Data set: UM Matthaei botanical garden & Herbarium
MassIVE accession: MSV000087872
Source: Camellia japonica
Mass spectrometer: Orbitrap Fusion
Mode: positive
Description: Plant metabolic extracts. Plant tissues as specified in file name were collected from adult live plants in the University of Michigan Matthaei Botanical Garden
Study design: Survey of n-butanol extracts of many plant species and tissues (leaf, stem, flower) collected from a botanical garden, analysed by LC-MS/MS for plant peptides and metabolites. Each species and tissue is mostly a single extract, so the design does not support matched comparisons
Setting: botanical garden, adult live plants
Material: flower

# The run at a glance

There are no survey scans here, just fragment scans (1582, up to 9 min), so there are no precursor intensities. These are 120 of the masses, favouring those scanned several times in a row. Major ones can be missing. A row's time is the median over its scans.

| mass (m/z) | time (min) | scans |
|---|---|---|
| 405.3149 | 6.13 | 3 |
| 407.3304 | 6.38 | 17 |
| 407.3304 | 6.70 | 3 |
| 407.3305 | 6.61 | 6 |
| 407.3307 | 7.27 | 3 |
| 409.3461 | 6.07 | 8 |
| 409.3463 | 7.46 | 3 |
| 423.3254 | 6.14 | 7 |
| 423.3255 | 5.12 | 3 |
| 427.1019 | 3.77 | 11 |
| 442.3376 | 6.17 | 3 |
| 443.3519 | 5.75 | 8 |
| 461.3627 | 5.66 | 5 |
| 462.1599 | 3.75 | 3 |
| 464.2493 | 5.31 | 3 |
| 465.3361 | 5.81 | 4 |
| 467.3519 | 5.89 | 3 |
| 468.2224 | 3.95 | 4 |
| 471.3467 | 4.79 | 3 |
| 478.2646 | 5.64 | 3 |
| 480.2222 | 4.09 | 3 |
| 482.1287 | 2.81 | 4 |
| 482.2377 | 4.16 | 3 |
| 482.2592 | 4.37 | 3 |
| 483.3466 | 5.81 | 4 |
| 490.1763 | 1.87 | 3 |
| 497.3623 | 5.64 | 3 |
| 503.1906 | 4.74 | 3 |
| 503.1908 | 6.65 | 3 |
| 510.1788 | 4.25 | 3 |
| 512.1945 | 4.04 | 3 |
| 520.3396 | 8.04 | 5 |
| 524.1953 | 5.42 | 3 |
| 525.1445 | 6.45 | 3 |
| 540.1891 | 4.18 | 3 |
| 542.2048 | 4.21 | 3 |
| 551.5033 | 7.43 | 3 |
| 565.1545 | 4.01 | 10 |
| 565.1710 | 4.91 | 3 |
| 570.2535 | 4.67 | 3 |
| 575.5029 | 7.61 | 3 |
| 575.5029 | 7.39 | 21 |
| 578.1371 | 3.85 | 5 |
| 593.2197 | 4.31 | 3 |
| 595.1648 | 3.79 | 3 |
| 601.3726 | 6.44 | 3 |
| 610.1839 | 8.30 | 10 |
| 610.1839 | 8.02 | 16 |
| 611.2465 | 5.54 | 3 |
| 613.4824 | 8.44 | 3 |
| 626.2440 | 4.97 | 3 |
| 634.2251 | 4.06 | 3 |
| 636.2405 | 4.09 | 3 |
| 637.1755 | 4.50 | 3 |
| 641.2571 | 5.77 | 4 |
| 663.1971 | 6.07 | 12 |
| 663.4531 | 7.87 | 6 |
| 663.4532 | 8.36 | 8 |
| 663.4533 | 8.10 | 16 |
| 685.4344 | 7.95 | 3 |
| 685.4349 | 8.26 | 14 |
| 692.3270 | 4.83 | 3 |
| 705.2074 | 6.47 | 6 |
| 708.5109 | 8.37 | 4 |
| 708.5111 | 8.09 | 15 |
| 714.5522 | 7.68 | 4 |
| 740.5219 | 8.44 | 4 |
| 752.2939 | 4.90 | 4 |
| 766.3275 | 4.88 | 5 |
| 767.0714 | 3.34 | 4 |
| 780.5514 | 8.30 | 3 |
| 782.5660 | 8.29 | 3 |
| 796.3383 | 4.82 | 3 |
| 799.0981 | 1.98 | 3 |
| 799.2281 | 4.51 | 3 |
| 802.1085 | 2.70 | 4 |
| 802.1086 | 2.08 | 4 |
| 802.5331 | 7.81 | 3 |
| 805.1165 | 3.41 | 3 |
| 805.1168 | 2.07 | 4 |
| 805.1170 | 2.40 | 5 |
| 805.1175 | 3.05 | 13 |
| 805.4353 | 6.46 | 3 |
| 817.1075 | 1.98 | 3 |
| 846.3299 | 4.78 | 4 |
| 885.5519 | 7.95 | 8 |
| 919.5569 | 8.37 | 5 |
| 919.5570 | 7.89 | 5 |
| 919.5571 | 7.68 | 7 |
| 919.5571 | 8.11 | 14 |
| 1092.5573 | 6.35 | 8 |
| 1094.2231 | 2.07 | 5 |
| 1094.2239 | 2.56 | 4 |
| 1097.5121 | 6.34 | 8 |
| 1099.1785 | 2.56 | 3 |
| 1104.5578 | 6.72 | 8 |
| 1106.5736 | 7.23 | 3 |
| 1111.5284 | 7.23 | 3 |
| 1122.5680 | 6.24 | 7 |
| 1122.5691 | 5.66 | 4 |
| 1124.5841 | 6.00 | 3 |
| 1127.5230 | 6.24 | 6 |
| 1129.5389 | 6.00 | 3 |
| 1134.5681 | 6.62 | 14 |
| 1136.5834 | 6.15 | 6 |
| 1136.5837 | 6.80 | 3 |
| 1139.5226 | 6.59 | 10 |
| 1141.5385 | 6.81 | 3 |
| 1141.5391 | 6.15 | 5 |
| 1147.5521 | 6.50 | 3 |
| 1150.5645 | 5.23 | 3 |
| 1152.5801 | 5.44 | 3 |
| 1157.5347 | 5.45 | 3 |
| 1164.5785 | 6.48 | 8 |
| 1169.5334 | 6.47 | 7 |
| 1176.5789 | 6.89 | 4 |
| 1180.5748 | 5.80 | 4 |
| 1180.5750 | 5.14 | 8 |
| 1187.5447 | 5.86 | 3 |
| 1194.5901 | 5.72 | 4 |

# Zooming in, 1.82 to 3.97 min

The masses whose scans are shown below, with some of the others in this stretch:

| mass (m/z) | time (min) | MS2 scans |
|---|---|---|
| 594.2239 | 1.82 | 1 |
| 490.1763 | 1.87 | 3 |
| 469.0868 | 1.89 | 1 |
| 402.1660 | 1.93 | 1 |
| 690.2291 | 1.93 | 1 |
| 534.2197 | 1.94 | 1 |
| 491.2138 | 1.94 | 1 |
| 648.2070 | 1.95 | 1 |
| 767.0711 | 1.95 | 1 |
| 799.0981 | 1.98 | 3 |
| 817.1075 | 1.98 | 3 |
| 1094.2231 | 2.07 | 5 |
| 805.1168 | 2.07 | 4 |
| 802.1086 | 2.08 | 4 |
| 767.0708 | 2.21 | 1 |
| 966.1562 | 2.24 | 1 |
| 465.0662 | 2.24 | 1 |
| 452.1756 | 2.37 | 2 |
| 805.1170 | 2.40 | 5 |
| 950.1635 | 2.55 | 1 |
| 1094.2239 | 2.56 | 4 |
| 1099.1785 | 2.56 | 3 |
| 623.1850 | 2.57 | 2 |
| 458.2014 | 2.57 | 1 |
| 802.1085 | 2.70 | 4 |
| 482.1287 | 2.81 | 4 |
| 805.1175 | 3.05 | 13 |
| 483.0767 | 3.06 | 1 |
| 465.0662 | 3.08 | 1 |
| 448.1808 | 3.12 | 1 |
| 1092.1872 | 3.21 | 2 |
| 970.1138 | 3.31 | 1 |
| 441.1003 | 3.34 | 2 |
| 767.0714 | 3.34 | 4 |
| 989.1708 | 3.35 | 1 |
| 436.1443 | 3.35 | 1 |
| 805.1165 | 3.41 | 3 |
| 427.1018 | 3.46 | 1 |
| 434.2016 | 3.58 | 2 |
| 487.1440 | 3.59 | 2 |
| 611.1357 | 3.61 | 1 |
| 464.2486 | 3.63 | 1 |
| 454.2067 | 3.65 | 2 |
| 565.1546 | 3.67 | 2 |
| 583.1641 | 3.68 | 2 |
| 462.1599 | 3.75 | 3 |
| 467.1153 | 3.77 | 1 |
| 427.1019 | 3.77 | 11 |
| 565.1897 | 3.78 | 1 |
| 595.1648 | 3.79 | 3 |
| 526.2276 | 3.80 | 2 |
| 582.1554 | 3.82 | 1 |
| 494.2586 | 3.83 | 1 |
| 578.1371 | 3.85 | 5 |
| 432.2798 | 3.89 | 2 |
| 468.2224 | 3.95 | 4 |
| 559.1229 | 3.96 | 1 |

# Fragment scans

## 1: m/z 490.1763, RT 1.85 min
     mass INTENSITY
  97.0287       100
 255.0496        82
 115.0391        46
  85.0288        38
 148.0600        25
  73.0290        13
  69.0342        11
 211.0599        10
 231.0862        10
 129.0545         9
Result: Ion formula C17H32NO15+; adduct and structure open. Confidence 0.99. Class: Organooxygen compounds.
Annotated peaks:
- 255.0496 C11H11O7+
- 231.0862 C10H15O6+
- 211.0599 C10H11O5+
- 129.0545 C6H9O3+
- 115.0391 C5H7O3+
- 97.0287 C5H5O2+
- 85.0288 C4H5O2+
- 73.0290 C3H5O2+
- 69.0342 C4H5O+

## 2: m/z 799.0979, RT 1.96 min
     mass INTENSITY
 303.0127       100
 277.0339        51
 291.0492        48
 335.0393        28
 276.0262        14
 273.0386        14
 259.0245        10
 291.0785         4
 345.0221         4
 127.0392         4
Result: Ion formula C35H27O22+; adduct and structure open. Confidence 1.00. Class: Tannins.
Annotated peaks:
- 335.0393 C15H11O9+
- 291.0492 C14H11O7+
- 277.0339 C13H9O7+
- 276.0262 C13H8O7+•
- 273.0386 C14H9O6+
- 259.0245 C13H7O6+

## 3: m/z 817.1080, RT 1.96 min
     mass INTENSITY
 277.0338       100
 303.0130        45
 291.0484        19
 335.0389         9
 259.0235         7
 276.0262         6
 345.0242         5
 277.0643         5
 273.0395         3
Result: Ion formula C35H29O23+; adduct and structure open. Confidence 0.99.
Annotated peaks:
- 345.0242 C16H9O9+
- 335.0389 C15H11O9+
- 277.0338 C13H9O7+
- 259.0235 C13H7O6+

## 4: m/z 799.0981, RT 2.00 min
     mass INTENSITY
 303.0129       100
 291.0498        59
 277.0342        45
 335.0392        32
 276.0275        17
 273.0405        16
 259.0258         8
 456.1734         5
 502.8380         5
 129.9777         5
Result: C35H27O22+; most likely C35H26O22 as [M+H]+. No structure assigned. Confidence 0.96.
Annotated peaks:
- 335.0392 C15H11O9+
- 291.0498 C14H11O7+
- 277.0342 C13H9O7+
- 276.0275 C13H8O7+•
- 273.0405 C14H9O6+

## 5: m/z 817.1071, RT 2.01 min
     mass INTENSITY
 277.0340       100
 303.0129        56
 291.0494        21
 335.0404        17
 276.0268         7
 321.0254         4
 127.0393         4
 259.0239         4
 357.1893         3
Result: Ion formula C35H29O23+; adduct and structure open. Confidence 0.99. Class: Tannins.
Annotated peaks:
- 335.0404 C15H11O9+
- 321.0254 C14H9O9+
- 291.0494 C14H11O7+
- 277.0340 C13H9O7+

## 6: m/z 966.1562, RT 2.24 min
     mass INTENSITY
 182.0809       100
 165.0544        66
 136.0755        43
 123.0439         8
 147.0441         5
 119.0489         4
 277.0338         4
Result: Low-mass fragments fit 136.0755 C8H10NO+, 123.0439 C7H7O2+.

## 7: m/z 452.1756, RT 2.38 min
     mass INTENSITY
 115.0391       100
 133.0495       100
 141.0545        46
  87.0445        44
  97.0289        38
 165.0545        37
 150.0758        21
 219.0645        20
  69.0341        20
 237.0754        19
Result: Ion formula C18H30NO12+; adduct and structure open. Confidence 1.00.
Annotated peaks:
- 237.0754 C12H13O5+
- 219.0645 C12H11O4+
- 165.0545 C9H9O3+
- 150.0758 C5H12NO4+
- 141.0545 C7H9O3+
- 133.0495 C5H9O4+
- 115.0391 C5H7O3+
- 97.0289 C5H5O2+
- 87.0445 C4H7O2+
- 69.0341 C4H5O+

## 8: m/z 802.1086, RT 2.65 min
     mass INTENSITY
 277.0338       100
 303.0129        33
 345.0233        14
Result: C34H28NO22+; most likely C34H24O22 as [M+NH4]+. No structure assigned. Confidence 0.99.
Chance of each structure for C34H24O22 [M+NH4]+:
- Pedunculagin, O=C1OCC2OC(O)C3OC(=O)c4cc(O)c(O)c(O)c4-c4c(cc(O)c(O)c4O)C(=O)OC3C2OC(=O)c2cc(O)c(O)c(O)c2-c2c1cc(O)c(O)c2O 0.53
- Casuariin, O=C1OCC(O)C(C2OC(=O)c3cc(O)c(O)c(O)c3-c3c(O)c(O)c(O)c4c3C(=O)OC2C4O)OC(=O)c2cc(O)c(O)c(O)c2-c2c1cc(O)c(O)c2O 0.08
- something else 0.39
Annotated peaks:
- 345.0233 C16H9O9+
- 277.0338 C13H9O7+

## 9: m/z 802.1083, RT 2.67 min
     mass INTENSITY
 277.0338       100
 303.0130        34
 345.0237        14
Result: C34H28NO22+; most likely C34H24O22 as [M+NH4]+. No structure assigned. Confidence 0.99. Class: Tannins.
Chance of each structure for C34H24O22 [M+NH4]+:
- Pedunculagin, O=C1OCC2OC(O)C3OC(=O)c4cc(O)c(O)c(O)c4-c4c(cc(O)c(O)c4O)C(=O)OC3C2OC(=O)c2cc(O)c(O)c(O)c2-c2c1cc(O)c(O)c2O 0.53
- Casuariin, O=C1OCC(O)C(C2OC(=O)c3cc(O)c(O)c(O)c3-c3c(O)c(O)c(O)c4c3C(=O)OC2C4O)OC(=O)c2cc(O)c(O)c(O)c2-c2c1cc(O)c(O)c2O 0.08
- something else 0.39
Annotated peaks:
- 345.0237 C16H9O9+
- 277.0338 C13H9O7+

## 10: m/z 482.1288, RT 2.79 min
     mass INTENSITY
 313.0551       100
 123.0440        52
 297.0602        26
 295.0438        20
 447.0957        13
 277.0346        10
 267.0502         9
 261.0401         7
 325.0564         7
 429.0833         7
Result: C21H24NO12+; most likely C21H20O12 as [M+NH4]+. No structure assigned. Confidence 0.99. Class: Flavonoids.
Annotated peaks:
- 429.0833 C21H17O10+
- 325.0564 C14H13O9+
- 313.0551 C13H13O9+
- 297.0602 C13H13O8+
- 277.0346 C13H9O7+
- 267.0502 C12H11O7+
- 261.0401 C13H9O6+
- 123.0440 C7H7O2+

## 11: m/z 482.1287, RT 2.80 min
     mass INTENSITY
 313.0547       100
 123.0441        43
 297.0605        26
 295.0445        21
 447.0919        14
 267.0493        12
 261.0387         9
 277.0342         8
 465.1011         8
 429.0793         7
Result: C21H24NO12+; most likely C21H20O12 as [M+NH4]+. No structure assigned. Confidence 0.99.
Annotated peaks:
- 447.0919 C21H19O11+
- 313.0547 C13H13O9+
- 297.0605 C13H13O8+
- 295.0445 C13H11O8+
- 277.0342 C13H9O7+
- 267.0493 C12H11O7+
- 261.0387 C13H9O6+
- 123.0441 C7H7O2+

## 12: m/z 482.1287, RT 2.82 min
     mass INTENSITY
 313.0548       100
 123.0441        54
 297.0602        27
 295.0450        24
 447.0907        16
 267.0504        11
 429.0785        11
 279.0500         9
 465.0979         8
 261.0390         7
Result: C21H24NO12+; most likely C21H20O12 as [M+NH4]+. No structure assigned. Confidence 0.97.
Annotated peaks:
- 313.0548 C13H13O9+
- 297.0602 C13H13O8+
- 295.0450 C13H11O8+
- 279.0500 C13H11O7+
- 267.0504 C12H11O7+
- 261.0390 C13H9O6+
- 123.0441 C7H7O2+

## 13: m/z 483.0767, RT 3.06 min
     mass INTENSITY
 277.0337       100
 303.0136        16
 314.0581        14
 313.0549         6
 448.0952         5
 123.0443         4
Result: C20H19O14+; most likely C20H18O14 as [M+H]+. No structure assigned. Confidence 0.93.
Annotated peaks:
- 313.0549 C13H13O9+
- 277.0337 C13H9O7+
- 123.0443 C7H7O2+

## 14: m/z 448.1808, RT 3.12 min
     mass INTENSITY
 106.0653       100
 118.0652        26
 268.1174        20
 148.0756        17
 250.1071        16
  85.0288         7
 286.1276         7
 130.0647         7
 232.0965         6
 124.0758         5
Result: Ion formula C19H30NO11+; adduct and structure open. Confidence 1.00.
Annotated peaks:
- 286.1276 C13H20NO6+
- 268.1174 C13H18NO5+
- 250.1071 C13H16NO4+
- 232.0965 C13H14NO3+
- 148.0756 C9H10NO+
- 130.0647 C9H8N+
- 124.0758 C7H10NO+
- 118.0652 C8H8N+
- 106.0653 C7H8N+
- 85.0288 C4H5O2+

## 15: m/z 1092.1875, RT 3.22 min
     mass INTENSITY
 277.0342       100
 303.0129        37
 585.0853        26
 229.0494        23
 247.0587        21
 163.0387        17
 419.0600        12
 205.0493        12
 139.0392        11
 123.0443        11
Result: C49H42NO28+; most likely C49H38O28 as [M+NH4]+. No structure assigned. Confidence 0.89.
Annotated peaks:
- 419.0600 C19H15O11+
- 277.0342 C13H9O7+
- 229.0494 C13H9O4+
- 205.0493 C11H9O4+
- 163.0387 C9H7O3+
- 139.0392 C7H7O3+
- 123.0443 C7H7O2+

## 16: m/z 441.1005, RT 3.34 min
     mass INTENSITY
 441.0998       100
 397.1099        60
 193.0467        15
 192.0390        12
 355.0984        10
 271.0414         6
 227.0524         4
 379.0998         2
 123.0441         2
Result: C17H22NaO12+; most likely C17H22O12 as [M+Na]+. No structure assigned. Confidence 0.99.
Chance of each structure for C17H22O12 [M+Na]+:
- COc1cc(O)cc(OC)c1OC1OC(COC(=O)CC(=O)O)C(O)C(O)C1O (in silico) 0.13
- COc1cc(OC2OC(COC(=O)CC(=O)O)C(O)C(O)C2O)cc(OC)c1O (in silico) 0.11
- something else 0.76
Annotated peaks:
- 441.0998 C17H22NaO12+ precursor
- 397.1099 C16H22NaO10+
- 379.0998 C16H20NaO9+
- 227.0524 C8H12NaO6+
- 193.0467 C8H10NaO4+
- 192.0390 C8H9NaO4+•

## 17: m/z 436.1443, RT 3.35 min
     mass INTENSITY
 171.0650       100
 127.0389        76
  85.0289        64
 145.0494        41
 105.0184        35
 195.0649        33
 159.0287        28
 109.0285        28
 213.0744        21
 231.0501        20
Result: Elutes with scan 16, and together they fit one molecule, C17H22O12, as [M+Na]+ there and [M+NH4]+ here. The ion is then C17H26NO12+.
Annotated peaks:
- 231.0501 C9H11O7+
- 195.0649 C10H11O4+
- 171.0650 C8H11O4+
- 159.0287 C6H7O5+
- 145.0494 C6H9O4+
- 127.0389 C6H7O3+
- 109.0285 C6H5O2+
- 105.0184 C3H5O4+
- 85.0289 C4H5O2+

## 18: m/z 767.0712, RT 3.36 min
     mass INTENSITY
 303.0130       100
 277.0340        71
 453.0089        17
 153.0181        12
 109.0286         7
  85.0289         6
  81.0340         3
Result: Ion formula C34H23O21+; adduct and structure open. Confidence 0.95.
Chance of each structure:
- Pedunculagin, O=C1OCC2OC(O)C3OC(=O)c4cc(O)c(O)c(O)c4-c4c(cc(O)c(O)c4O)C(=O)OC3C2OC(=O)c2cc(O)c(O)c(O)c2-c2c1cc(O)c(O)c2O as [M+H-H2O]+ 0.17
- O=C1OCC2OC(OC(=O)c3cc(O)c(O)c(O)c3-c3c1cc(O)c(O)c3O)C1OC(=O)c3cc(O)c(O)c4oc5c(O)c(O)cc(c5c34)C(=O)OC2C1O as [M+H]+ 0.03
- something else 0.80
Annotated peaks:
- 277.0340 C13H9O7+
- 153.0181 C7H5O4+
- 109.0286 C6H5O2+
- 85.0289 C4H5O2+

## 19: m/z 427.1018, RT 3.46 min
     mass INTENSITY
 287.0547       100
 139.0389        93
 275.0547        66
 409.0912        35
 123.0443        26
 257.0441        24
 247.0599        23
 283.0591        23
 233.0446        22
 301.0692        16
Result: C22H19O9+; most likely C22H18O9 as [M+H]+. No structure assigned. Confidence 0.96.
Annotated peaks:
- 409.0912 C22H17O8+
- 287.0547 C15H11O6+
- 275.0547 C14H11O6+
- 257.0441 C14H9O5+
- 247.0599 C13H11O5+
- 233.0446 C12H9O5+
- 139.0389 C7H7O3+
- 123.0443 C7H7O2+

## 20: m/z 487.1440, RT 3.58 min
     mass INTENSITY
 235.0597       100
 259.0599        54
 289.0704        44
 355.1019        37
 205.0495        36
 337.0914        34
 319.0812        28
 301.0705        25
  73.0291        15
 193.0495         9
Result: C21H27O13+; most likely C21H26O13 as [M+H]+. No structure assigned. Confidence 0.99.
Chance of each structure for C21H26O13 [M+H]+:
- Cc1cc(=O)c2c(O)c(C3OC(COC4OCC(O)(CO)C4O)C(O)C(O)C3O)c(O)cc2o1 (in silico) 0.12
- something else 0.88
Annotated peaks:
- 355.1019 C16H19O9+
- 337.0914 C16H17O8+
- 319.0812 C16H15O7+
- 289.0704 C15H13O6+
- 259.0599 C14H11O5+
- 235.0597 C12H11O5+
- 205.0495 C11H9O4+
- 193.0495 C10H9O4+
- 73.0291 C3H5O2+

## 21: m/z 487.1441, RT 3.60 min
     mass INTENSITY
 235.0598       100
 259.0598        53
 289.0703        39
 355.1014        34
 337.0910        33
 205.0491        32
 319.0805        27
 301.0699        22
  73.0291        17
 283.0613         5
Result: C21H27O13+; most likely C21H26O13 as [M+H]+. No structure assigned. Confidence 0.99.
Chance of each structure for C21H26O13 [M+H]+:
- Cc1cc(=O)c2c(O)c(C3OC(COC4OCC(O)(CO)C4O)C(O)C(O)C3O)c(O)cc2o1 (in silico) 0.12
- something else 0.88
Annotated peaks:
- 355.1014 C16H19O9+
- 337.0910 C16H17O8+
- 319.0805 C16H15O7+
- 289.0703 C15H13O6+
- 259.0598 C14H11O5+
- 235.0598 C12H11O5+
- 205.0491 C11H9O4+
- 73.0291 C3H5O2+

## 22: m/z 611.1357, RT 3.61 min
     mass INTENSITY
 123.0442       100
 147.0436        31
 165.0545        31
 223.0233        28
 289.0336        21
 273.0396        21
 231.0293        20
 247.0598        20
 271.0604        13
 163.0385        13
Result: C30H27O14+; most likely C30H26O14 as [M+H]+. No structure assigned. Confidence 0.77.
Annotated peaks:
- 289.0336 C14H9O7+
- 273.0396 C14H9O6+
- 271.0604 C15H11O5+
- 247.0598 C13H11O5+
- 231.0293 C12H7O5+
- 223.0233 C10H7O6+
- 165.0545 C9H9O3+
- 163.0385 C9H7O3+
- 147.0436 C9H7O2+
- 123.0442 C7H7O2+

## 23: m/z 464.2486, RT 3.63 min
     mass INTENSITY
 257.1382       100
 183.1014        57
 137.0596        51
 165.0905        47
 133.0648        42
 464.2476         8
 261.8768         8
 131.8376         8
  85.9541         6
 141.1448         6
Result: C21H38NO10+; most likely C21H34O10 as [M+NH4]+. No structure assigned. Confidence 0.79.
Annotated peaks:
- 464.2476 C21H38NO10+ precursor
- 257.1382 C13H21O5+
- 183.1014 C10H15O3+
- 165.0905 C10H13O2+
- 137.0596 C8H9O2+
- 133.0648 C9H9O+

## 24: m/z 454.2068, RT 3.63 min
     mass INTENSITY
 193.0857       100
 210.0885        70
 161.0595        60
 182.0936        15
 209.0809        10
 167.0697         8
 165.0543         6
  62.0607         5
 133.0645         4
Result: C22H32NO9+; most likely C22H28O9 as [M+NH4]+. No structure assigned. Confidence 0.71.
Chance of each structure for C22H28O9 [M+NH4]+:
- COc1cc(C(O)C(CO)Oc2c(OC)cc(C=CCO)cc2OC)cc(OC)c1O 0.41
- something else 0.59
Annotated peaks:
- 210.0885 C11H14O4+•
- 209.0809 C11H13O4+
- 193.0857 C11H13O3+
- 182.0936 C10H14O3+•
- 167.0697 C9H11O3+
- 165.0543 C9H9O3+
- 161.0595 C10H9O2+
- 133.0645 C9H9O+

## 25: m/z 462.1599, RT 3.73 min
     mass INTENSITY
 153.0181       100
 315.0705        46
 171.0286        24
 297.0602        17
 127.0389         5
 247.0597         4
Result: C19H28NO12+; most likely C19H24O12 as [M+NH4]+. No structure assigned. Confidence 0.99. Class: Benzene and substituted derivatives.
Chance of each structure for C19H24O12 [M+NH4]+:
- CC1CC(OC2OC(COC(=O)c3cc(O)c(O)c(O)c3)C(O)C(O)C2O)CC(=O)O1 (in silico) 0.12
- something else 0.88
Annotated peaks:
- 315.0705 C13H15O9+
- 297.0602 C13H13O8+
- 171.0286 C7H7O5+
- 153.0181 C7H5O4+
- 127.0389 C6H7O3+

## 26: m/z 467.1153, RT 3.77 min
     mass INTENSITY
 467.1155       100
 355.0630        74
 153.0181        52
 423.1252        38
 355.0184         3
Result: Appears at about the same time as scan 25, and the two masses fit one molecule, C19H24O12, as [M+NH4]+ there and [M+Na]+ here. That would make the ion C19H24NaO12+.
Annotated peaks:
- 467.1155 C19H24NaO12+ precursor
- 423.1252 C18H24NaO10+
- 355.0630 C13H16NaO10+
- 153.0181 C7H5O4+

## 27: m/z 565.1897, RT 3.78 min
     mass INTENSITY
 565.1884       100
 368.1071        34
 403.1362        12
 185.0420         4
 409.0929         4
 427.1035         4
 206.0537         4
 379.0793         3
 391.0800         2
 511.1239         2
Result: C25H34NaO13+; most likely C25H34O13 as [M+Na]+. No structure assigned. Confidence 0.97.
Chance of each structure for C25H34O13 [M+Na]+:
- COc1cc(C(O)C(CO)Oc2c(O)cc(CCCO)cc2OC2OC(CO)C(O)C(O)C2O)ccc1O 0.24
- something else 0.76
Annotated peaks:
- 565.1884 C25H34NaO13+ precursor
- 427.1035 C22H19O9+
- 409.0929 C22H17O8+
- 403.1362 C19H24NaO8+
- 368.1071 C15H21NaO9+•
- 185.0420 C6H10NaO5+

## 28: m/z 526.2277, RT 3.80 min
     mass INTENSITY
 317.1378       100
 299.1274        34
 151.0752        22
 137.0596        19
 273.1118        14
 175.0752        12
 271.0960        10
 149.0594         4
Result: Tentatively 4,7'-Epoxy-3'-methoxy-4',5,9,9'-lignanetetrol 9'-glucoside, COc1cc(C2Oc3c(O)cc(CCCO)cc3C2COC2OC(CO)C(O)C(O)C2O)ccc1O or a related isomer (C25H32O11, [M+NH4]+). Confidence 0.52.
Chance of each structure for C25H32O11 [M+NH4]+:
- 4,7'-Epoxy-3'-methoxy-4',5,9,9'-lignanetetrol 9'-glucoside, COc1cc(C2Oc3c(O)cc(CCCO)cc3C2COC2OC(CO)C(O)C(O)C2O)ccc1O 0.28
- Massonianoside D, COc1cc(C2Oc3c(O)cc(CCCO)cc3C2CO)ccc1OC1OC(CO)C(O)C(O)C1O 0.04
- something else 0.68
Annotated peaks:
- 317.1378 C18H21O5+
- 299.1274 C18H19O4+
- 273.1118 C16H17O4+
- 271.0960 C16H15O4+
- 175.0752 C11H11O2+
- 151.0752 C9H11O2+
- 149.0594 C9H9O2+
- 137.0596 C8H9O2+

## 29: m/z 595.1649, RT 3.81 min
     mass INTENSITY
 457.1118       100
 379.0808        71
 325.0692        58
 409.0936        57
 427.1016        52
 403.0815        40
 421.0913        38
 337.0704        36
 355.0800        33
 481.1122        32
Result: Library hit: Vicenin 2; C27H30O15; [M+H]+; O=c1cc(-c2ccc(O)cc2)oc2c(C3OC(CO)C(O)C(O)C3O)c(O)c(C3OC(CO)C(O)C(O)C3O)c(O)c12. Ambiguous: 5,7-dihydroxy-3-(4-hydroxyphenyl)-6,8-bis[3,4,5-trihydroxy-6-(hydroxymethyl)oxan-2-yl]chromen-4-one (O=c1c(-c2ccc(O)cc2)coc2c(C3OC(CO)C(O)C(O)C3O)c(O)c(C3OC(CO)C(O)C(O)C3O)c(O)c12) fits too.
Annotated peaks:
- 481.1122 C25H21O10+
- 457.1118 C23H21O10+
- 427.1016 C22H19O9+
- 337.0704 C19H13O6+

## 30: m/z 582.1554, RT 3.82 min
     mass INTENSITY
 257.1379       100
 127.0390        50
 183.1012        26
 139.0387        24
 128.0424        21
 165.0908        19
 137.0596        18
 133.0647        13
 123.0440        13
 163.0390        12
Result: Low-mass fragments fit 139.0387 C7H7O3+, 127.0390 C6H7O3+, 123.0440 C7H7O2+. Candidate ion formulas, none certain: C20H34NNaO15P+, score 0.37.

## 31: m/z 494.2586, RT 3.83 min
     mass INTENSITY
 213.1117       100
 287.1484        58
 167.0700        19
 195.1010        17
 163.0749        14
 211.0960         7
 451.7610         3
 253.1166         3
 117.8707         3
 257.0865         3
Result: C22H40NO11+; most likely C22H36O11 as [M+NH4]+. No structure assigned. Confidence 0.76.
Annotated peaks:
- 287.1484 C14H23O6+
- 213.1117 C11H17O4+
- 211.0960 C11H15O4+
- 195.1010 C11H15O3+
- 167.0700 C9H11O3+
- 163.0749 C10H11O2+

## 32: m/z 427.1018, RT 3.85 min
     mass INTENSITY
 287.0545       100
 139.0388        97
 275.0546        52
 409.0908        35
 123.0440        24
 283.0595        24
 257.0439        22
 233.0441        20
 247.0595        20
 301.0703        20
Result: C22H19O9+; most likely C22H18O9 as [M+H]+. No structure assigned. Confidence 0.96.
Annotated peaks:
- 409.0908 C22H17O8+
- 301.0703 C16H13O6+
- 287.0545 C15H11O6+
- 283.0595 C16H11O5+
- 275.0546 C14H11O6+
- 257.0439 C14H9O5+
- 247.0595 C13H11O5+
- 233.0441 C12H9O5+
- 139.0388 C7H7O3+
- 123.0440 C7H7O2+

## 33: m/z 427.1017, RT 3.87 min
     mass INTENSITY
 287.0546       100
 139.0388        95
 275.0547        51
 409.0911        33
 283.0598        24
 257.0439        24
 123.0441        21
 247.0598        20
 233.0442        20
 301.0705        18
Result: C22H19O9+; most likely C22H18O9 as [M+H]+. No structure assigned. Confidence 0.96.
Annotated peaks:
- 409.0911 C22H17O8+
- 301.0705 C16H13O6+
- 287.0546 C15H11O6+
- 283.0598 C16H11O5+
- 275.0547 C14H11O6+
- 257.0439 C14H9O5+
- 247.0598 C13H11O5+
- 233.0442 C12H9O5+
- 139.0388 C7H7O3+
- 123.0441 C7H7O2+

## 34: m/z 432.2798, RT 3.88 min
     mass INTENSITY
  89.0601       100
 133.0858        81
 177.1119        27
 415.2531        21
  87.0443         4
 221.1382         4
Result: [M+NH4]+ of C18H38O10, probably Nonaethylene glycol, OCCOCCOCCOCCOCCOCCOCCOCCOCCO. Confidence 0.88. Class: Organooxygen compounds.
Chance of each structure for C18H38O10 [M+NH4]+:
- Nonaethylene glycol, OCCOCCOCCOCCOCCOCCOCCOCCOCCO 0.88
- something else 0.12
Annotated peaks:
- 415.2531 C18H39O10+
- 221.1382 C10H21O5+ (piece *CCOCCOCCOCCOCCO)
- 177.1119 C8H17O4+ (piece *CCOCCOCCOCCO)
- 133.0858 C6H13O3+ (piece *CCOCCOCCO)
- 89.0601 C4H9O2+ (piece *CCOCCO)
- 87.0443 C4H7O2+

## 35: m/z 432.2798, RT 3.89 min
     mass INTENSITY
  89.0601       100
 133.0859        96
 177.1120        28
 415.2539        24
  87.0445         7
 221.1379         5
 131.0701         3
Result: [M+NH4]+ of C18H38O10, probably Nonaethylene glycol, OCCOCCOCCOCCOCCOCCOCCOCCOCCO. Confidence 0.88.
Chance of each structure for C18H38O10 [M+NH4]+:
- Nonaethylene glycol, OCCOCCOCCOCCOCCOCCOCCOCCOCCO 0.88
- something else 0.12
Annotated peaks:
- 415.2539 C18H39O10+
- 221.1379 C10H21O5+ (piece *CCOCCOCCOCCOCCO)
- 177.1120 C8H17O4+ (piece *CCOCCOCCOCCO)
- 133.0859 C6H13O3+ (piece *CCOCCOCCO)
- 89.0601 C4H9O2+ (piece *CCOCCO)
- 87.0445 C4H7O2+

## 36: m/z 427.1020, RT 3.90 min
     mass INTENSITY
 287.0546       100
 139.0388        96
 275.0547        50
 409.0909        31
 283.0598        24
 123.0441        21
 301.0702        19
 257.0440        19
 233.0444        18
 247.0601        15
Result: Ion formula C22H19O9+; adduct and structure open. Confidence 1.00.
Annotated peaks:
- 409.0909 C22H17O8+
- 301.0702 C16H13O6+
- 287.0546 C15H11O6+
- 283.0598 C16H11O5+
- 275.0547 C14H11O6+
- 257.0440 C14H9O5+
- 247.0601 C13H11O5+
- 233.0444 C12H9O5+
- 139.0388 C7H7O3+
- 123.0441 C7H7O2+

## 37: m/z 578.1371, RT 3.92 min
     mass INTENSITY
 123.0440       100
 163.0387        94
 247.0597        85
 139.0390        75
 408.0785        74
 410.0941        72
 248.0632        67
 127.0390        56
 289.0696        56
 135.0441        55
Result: Low-mass fragments fit 139.0390 C7H7O3+, 127.0390 C6H7O3+, 123.0440 C7H7O2+.

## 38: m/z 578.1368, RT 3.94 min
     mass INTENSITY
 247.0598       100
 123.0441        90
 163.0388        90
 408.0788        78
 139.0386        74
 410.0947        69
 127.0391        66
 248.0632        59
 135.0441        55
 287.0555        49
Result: Low-mass fragments fit 139.0386 C7H7O3+, 127.0391 C6H7O3+, 123.0441 C7H7O2+.

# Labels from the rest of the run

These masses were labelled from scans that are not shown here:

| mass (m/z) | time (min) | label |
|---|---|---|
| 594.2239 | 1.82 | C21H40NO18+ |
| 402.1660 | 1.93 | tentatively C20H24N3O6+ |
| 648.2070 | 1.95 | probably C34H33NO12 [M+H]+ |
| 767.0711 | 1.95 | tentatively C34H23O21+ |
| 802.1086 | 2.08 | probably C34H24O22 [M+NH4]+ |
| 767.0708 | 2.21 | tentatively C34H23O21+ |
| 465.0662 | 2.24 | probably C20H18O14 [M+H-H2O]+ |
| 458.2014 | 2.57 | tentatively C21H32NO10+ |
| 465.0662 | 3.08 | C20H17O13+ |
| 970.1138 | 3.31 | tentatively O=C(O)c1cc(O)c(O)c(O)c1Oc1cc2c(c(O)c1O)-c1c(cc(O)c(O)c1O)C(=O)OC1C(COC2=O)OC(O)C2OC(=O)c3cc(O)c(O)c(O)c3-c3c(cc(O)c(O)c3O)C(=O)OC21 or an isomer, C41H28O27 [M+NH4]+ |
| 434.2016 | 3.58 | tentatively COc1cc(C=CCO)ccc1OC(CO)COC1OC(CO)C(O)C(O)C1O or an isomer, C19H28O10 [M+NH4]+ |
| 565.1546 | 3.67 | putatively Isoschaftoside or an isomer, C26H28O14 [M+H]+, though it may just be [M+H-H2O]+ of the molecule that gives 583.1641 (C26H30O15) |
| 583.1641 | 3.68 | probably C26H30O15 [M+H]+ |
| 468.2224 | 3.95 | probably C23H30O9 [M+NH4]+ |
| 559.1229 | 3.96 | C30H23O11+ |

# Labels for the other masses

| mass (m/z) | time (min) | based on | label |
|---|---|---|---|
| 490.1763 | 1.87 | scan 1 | C17H32NO15+ |
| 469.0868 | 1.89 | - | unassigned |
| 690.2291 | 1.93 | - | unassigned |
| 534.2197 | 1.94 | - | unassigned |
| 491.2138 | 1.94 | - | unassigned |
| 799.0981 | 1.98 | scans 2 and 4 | probably C35H26O22 [M+H]+ |
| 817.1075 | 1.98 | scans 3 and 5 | C35H29O23+ |
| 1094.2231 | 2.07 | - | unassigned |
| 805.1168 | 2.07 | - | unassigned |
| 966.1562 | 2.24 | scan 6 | unassigned |
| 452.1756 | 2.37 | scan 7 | C18H30NO12+ |
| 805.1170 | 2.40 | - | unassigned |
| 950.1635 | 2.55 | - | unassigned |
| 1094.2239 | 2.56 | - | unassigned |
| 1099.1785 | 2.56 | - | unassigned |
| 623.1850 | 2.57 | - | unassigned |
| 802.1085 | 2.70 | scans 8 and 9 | probably C34H24O22 [M+NH4]+ |
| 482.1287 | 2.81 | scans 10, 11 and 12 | probably C21H20O12 [M+NH4]+ |
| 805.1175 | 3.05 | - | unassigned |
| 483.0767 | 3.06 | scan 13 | probably C20H18O14 [M+H]+ |
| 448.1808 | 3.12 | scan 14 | C19H30NO11+ |
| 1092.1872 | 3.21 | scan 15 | probably C49H38O28 [M+NH4]+ |
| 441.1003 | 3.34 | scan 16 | probably C17H22O12 [M+Na]+ |
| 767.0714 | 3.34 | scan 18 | C34H23O21+ |
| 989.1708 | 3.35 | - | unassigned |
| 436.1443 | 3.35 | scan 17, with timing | probably [M+NH4]+ of the molecule that gives 441.1003 (C17H22O12) |
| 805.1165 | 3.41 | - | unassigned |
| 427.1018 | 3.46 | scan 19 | probably C22H18O9 [M+H]+ |
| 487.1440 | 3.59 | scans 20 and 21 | probably C21H26O13 [M+H]+ |
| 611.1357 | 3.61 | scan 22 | probably C30H26O14 [M+H]+ |
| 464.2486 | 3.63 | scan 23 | probably C21H34O10 [M+NH4]+ |
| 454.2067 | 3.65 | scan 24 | probably C22H28O9 [M+NH4]+ |
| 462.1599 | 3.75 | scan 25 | probably C19H24O12 [M+NH4]+ |
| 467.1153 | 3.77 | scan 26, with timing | probably [M+Na]+ of the molecule that gives 462.1599 (C19H24O12) |
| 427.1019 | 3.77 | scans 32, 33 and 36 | probably C22H18O9 [M+H]+ |
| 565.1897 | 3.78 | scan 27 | probably C25H34O13 [M+Na]+ |
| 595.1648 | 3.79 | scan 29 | putatively Vicenin 2 or an isomer, C27H30O15 [M+H]+ |
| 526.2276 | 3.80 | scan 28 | tentatively 4,7'-Epoxy-3'-methoxy-4',5,9,9'-lignanetetrol 9'-glucoside or an isomer, C25H32O11 [M+NH4]+ |
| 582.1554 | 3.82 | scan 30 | unassigned |
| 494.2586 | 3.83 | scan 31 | probably C22H36O11 [M+NH4]+ |
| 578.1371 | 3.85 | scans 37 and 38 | unassigned |
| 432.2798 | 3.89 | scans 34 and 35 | likely Nonaethylene glycol, C18H38O10 [M+NH4]+, usually a lab contaminant |

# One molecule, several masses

- At 3.34 min, 2 masses probably come from one molecule, C17H22O12: 441.1003 [M+Na]+ and 436.1443 [M+NH4]+.
- At 3.75 min, 2 masses probably come from one molecule, C19H24O12: 462.1599 [M+NH4]+ and 467.1153 [M+Na]+.